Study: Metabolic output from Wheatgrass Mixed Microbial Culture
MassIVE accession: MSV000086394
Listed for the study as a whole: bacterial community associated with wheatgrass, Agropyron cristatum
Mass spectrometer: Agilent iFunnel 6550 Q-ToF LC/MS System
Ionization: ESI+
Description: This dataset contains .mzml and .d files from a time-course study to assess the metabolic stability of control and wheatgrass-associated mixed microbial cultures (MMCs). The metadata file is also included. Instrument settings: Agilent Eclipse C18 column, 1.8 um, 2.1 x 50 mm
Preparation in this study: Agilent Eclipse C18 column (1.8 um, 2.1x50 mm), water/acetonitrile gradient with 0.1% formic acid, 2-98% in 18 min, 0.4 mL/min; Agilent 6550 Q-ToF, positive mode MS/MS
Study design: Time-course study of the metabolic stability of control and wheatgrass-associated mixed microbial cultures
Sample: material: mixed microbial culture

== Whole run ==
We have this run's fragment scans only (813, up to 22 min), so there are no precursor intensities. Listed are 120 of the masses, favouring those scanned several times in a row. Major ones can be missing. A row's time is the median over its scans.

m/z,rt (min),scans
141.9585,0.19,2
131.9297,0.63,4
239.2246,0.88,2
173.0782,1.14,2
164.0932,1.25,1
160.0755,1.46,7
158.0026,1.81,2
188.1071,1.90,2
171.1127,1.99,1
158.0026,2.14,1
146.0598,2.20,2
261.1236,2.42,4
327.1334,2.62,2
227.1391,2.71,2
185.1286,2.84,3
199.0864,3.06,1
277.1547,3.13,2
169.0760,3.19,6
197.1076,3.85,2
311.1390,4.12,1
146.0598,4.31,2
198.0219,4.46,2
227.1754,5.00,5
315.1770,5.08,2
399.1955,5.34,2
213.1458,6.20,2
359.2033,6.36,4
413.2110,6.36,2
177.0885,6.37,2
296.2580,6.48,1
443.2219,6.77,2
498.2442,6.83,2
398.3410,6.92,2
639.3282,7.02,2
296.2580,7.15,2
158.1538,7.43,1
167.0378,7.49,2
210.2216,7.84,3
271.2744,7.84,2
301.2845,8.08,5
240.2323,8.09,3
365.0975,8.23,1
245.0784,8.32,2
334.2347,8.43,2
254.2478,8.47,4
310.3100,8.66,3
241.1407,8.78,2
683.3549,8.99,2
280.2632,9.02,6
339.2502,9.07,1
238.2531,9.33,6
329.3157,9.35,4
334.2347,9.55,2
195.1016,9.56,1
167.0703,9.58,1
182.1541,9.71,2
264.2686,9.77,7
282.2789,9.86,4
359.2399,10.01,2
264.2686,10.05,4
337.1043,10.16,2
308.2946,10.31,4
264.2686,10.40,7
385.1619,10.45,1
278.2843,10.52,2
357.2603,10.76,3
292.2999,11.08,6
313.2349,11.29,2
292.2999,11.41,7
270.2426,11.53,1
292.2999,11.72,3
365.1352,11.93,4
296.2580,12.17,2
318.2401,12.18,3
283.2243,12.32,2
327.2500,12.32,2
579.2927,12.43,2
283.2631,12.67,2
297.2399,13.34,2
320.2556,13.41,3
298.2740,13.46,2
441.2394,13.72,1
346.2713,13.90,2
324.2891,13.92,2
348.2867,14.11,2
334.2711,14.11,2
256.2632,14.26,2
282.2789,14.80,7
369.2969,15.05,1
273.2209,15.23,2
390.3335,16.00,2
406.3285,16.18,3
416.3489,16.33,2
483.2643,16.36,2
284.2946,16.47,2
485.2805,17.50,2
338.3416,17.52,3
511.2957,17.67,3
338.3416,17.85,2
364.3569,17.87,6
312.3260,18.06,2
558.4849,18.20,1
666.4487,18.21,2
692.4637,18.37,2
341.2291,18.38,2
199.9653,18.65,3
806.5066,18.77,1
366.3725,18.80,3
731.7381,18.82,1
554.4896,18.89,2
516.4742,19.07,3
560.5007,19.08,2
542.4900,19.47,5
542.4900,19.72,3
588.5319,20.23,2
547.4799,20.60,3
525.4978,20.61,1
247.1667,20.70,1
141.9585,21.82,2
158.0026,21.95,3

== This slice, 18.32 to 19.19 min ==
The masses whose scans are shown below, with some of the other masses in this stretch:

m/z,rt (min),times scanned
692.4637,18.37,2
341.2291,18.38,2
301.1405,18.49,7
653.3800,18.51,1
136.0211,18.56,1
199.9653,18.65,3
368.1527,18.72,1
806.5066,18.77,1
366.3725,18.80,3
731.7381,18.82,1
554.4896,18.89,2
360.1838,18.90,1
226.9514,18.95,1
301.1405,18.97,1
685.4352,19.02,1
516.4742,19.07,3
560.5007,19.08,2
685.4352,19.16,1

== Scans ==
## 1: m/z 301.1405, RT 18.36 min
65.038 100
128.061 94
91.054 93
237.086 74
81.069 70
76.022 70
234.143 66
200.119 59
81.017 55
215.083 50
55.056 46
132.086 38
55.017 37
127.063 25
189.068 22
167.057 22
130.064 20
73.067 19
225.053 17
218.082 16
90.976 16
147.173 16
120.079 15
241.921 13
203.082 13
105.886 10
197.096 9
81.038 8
Fragments with one fitting formula: 91.054 C7H7+, 81.069 C6H9+, 65.038 C5H5+.

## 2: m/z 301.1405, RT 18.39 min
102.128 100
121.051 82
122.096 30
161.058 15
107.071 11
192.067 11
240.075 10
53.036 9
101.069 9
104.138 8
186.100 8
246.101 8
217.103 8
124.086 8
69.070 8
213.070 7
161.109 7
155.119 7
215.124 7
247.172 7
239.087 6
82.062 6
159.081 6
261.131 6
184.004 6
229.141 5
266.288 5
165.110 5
Ion formula probably C14H17N6O2+. (p = 0.56).
Assigned peaks: 69.070 C5H9+ | 121.051 C5H5N4+ | 122.096 C8H12N+ | 124.086 C6H10N3+ | 161.058 C8H7N3O+• | 240.075 C11H8N6O+•

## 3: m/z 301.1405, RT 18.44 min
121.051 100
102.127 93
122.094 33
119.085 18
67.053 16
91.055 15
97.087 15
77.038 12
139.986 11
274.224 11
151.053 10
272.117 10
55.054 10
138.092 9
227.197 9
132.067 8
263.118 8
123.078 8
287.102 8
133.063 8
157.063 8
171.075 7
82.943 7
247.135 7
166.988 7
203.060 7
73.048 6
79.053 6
Ion formula probably C14H17N6O2+.

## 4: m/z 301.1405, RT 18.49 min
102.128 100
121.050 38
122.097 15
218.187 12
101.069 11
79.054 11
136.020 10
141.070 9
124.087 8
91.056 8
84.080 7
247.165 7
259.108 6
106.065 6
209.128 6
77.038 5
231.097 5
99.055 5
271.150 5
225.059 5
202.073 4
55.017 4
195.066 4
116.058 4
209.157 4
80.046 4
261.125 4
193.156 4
Ion formula probably C16H22NaO4+. This scan alone may not settle the call. Much of the strong signal is not assigned to this ion.

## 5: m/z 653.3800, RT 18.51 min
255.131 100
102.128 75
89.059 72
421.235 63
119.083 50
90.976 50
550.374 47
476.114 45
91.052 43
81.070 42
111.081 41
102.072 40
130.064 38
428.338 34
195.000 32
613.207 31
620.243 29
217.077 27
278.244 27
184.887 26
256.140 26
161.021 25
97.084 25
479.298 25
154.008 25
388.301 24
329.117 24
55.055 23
Fragments with one fitting formula: 111.081 C7H11O+, 102.128 C6H16N+, 89.059 C4H9O2+, 81.070 C6H9+. Ranked ion formulas (unconfirmed): C32H58N2NaO8S+, score 0.14.

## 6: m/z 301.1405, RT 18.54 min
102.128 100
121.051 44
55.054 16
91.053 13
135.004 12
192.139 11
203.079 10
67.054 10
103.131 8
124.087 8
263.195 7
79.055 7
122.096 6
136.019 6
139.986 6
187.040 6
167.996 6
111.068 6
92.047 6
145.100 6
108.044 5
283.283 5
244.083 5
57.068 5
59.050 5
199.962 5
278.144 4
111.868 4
Ion formula probably C14H17N6O2+.

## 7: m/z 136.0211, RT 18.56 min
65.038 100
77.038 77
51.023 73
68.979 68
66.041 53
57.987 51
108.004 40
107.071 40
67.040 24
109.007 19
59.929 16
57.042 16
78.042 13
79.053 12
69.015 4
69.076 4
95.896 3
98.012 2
Ion formula probably C7H6NS+. (p = 0.79).
Assigned peaks: 51.023 C4H3+ (loss of C3H3NS) | 65.038 C5H5+ (loss of C2HNS) | 68.979 C3HS+ (loss of C4H5N) | 77.038 C6H5+ (loss of CHNS)

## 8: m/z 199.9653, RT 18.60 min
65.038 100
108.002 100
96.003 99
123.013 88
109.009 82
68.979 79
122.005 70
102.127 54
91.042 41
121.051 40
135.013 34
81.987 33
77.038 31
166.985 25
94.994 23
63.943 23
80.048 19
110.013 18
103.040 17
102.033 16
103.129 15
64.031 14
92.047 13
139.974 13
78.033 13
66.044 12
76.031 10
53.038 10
Ion C7H6NS3+, likely [M+H]+ of C7H5NS3; structure open. (p = 0.82).
Possible structures for C7H5NS3 [M+H]+ (probability): 0.49 2-(disulfanyl)-1,3-benzothiazole, SSc1nc2ccccc2s1 | 0.51 not listed
Assigned peaks: 64.031 C5H4+• | 65.038 C5H5+ | 68.979 C3HS+ | 77.038 C6H5+ | 78.033 C5H4N+ | 81.987 C4H2S+• | 91.042 C6H5N+• | 94.994 C5H3S+ | 96.003 C5H4S+• | 102.033 C7H4N+ (loss of H2S3) | 108.002 C6H4S+• | 122.005 C6H4NS+ (loss of CH2S2) | 123.013 C6H5NS+• | 135.013 C7H5NS+• | 139.974 C6H4S2+• | 166.985 C7H5NS2+•

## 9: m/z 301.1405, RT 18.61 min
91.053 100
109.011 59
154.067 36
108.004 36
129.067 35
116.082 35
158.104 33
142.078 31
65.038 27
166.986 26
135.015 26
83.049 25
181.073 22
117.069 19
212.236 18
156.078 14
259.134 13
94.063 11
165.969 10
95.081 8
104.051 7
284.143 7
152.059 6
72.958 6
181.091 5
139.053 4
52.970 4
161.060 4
Ion formula probably C16H22NaO4+. This scan alone may not settle the call. Much of the strong signal is not assigned to this ion.

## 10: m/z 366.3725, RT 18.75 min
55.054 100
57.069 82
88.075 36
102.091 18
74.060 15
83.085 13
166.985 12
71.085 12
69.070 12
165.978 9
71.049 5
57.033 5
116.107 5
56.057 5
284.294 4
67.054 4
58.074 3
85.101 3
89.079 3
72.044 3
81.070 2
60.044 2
Ion C24H48NO+, likely [M+H]+ of C24H47NO; structure open. This scan alone may not settle the call. (p = 0.71).
Possible structures for C24H47NO [M+H]+ (probability): 0.07 N-cyclohexyloctadecanamide, CCCCCCCCCCCCCCCCCC(=O)NC1CCCCC1 | 0.93 not listed
Assigned peaks: 55.054 C4H7+ | 57.033 C3H5O+ | 57.069 C4H9+ | 69.070 C5H9+ | 71.049 C4H7O+ | 71.085 C5H11+ | 74.060 C3H8NO+ | 83.085 C6H11+ | 88.075 C4H10NO+ | 102.091 C5H12NO+ | 116.107 C6H14NO+

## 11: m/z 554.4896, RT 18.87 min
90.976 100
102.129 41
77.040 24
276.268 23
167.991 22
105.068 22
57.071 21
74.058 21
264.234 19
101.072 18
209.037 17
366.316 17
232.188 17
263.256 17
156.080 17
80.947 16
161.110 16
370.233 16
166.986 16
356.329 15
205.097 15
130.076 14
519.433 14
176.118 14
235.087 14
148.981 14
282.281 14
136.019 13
Fragments with one fitting formula: 156.080 C11H10N+.

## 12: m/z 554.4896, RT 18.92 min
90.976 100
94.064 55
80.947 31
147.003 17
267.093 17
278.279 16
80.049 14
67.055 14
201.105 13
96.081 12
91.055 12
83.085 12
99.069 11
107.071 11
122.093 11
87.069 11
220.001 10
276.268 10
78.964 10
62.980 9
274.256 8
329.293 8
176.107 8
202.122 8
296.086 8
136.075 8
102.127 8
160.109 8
Fragments with one fitting formula: 102.127 C6H16N+, 96.081 C6H10N+, 91.055 C7H7+, 83.085 C6H11+, 80.049 C5H6N+.

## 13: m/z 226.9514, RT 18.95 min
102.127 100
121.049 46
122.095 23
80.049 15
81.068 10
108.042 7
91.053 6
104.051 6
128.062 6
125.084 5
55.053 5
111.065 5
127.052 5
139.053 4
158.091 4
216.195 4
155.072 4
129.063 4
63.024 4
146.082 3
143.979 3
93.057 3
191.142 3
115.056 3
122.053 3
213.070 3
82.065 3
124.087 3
Unknown.

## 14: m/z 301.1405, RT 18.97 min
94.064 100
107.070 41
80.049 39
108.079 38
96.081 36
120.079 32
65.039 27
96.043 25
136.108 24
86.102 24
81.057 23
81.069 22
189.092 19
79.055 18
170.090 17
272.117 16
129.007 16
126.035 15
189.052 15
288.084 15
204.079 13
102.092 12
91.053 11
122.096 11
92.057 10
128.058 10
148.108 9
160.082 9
Fragments with one fitting formula: 148.108 C5H14N3O2+, 122.096 C8H12N+, 107.070 C4H11O3+, 102.092 C5H12NO+, 96.081 C6H10N+, 80.049 C5H6N+, 79.055 C6H7+, 65.039 C5H5+.

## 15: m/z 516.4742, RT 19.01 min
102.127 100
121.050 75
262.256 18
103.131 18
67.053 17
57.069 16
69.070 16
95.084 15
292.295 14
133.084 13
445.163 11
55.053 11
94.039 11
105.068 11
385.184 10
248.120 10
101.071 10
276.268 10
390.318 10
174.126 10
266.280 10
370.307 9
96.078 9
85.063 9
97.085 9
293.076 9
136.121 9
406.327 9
Fragments with one fitting formula: 102.127 C6H16N+, 101.071 C4H9N2O+, 94.039 C4H4N3+, 69.070 C5H9+.

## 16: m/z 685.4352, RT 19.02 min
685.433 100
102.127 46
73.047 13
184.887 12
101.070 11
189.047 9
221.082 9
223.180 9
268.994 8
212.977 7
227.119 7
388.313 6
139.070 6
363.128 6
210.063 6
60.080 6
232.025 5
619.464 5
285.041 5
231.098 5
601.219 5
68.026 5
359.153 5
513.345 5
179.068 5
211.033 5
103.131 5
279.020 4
Fragments with one fitting formula: 102.127 C6H16N+, 60.080 C3H10N+.

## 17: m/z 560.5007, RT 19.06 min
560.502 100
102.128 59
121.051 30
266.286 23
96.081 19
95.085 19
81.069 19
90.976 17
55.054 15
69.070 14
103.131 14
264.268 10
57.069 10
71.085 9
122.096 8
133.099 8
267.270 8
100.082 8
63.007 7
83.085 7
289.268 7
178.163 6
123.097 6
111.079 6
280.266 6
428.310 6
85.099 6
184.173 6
Fragments with one fitting formula: 122.096 C8H12N+, 121.051 C5H5N4+, 102.128 C6H16N+, 96.081 C6H10N+, 95.085 C7H11+, 83.085 C6H11+, 81.069 C6H9+, 71.085 C5H11+, 69.070 C5H9+, 57.069 C4H9+, 55.054 C4H7+.

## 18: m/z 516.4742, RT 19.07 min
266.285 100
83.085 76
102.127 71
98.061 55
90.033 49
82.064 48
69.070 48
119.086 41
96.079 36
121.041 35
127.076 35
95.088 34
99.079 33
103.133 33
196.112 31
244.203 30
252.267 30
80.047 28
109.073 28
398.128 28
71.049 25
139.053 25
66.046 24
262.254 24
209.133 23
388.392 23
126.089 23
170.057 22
Fragments with one fitting formula: 119.086 C9H11+, 102.127 C6H16N+, 90.033 C6H4N+, 83.085 C6H11+, 71.049 C4H7O+, 69.070 C5H9+.

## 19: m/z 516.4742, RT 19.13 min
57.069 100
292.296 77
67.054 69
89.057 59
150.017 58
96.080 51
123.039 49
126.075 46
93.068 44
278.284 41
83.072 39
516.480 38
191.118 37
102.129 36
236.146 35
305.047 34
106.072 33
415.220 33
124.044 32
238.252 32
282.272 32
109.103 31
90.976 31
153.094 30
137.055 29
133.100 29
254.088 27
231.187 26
Fragments with one fitting formula: 133.100 C10H13+, 96.080 C6H10N+, 67.054 C5H7+, 57.069 C4H9+.

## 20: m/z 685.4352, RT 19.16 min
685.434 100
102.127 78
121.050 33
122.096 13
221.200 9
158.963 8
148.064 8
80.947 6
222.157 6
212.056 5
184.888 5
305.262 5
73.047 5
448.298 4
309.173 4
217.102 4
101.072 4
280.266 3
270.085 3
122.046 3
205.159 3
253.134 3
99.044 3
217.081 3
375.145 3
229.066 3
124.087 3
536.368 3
Fragments with one fitting formula: 122.096 C8H12N+, 102.127 C6H16N+.

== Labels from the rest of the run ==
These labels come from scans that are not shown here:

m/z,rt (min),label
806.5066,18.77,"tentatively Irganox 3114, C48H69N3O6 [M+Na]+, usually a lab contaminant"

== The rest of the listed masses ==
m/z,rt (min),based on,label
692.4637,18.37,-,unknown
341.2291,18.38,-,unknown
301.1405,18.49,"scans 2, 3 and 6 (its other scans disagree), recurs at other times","tentatively C14H17N6O2+ (perhaps background, or a peak's tail)"
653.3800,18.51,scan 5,unknown
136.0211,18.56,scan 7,tentatively C7H6NS+
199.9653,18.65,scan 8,probably C7H5NS3 [M+H]+
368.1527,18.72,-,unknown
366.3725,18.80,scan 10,probably C24H47NO [M+H]+
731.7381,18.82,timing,probably [2M+H]+ of the molecule that gives 366.3725 (C24H47NO)
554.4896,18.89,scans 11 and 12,unknown
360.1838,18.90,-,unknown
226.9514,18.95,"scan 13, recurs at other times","unknown (perhaps background, or a peak's tail)"
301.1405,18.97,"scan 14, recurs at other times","unknown (perhaps background, or a peak's tail)"
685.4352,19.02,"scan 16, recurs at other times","unknown (perhaps background, or a peak's tail)"
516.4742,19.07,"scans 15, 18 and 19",unknown
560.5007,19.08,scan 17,unknown
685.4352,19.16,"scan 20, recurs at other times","unknown (perhaps background, or a peak's tail)"

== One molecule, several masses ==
- At 18.80 min, 2 masses probably come from one molecule, C24H47NO: 366.3725 [M+H]+ and 731.7381 [2M+H]+.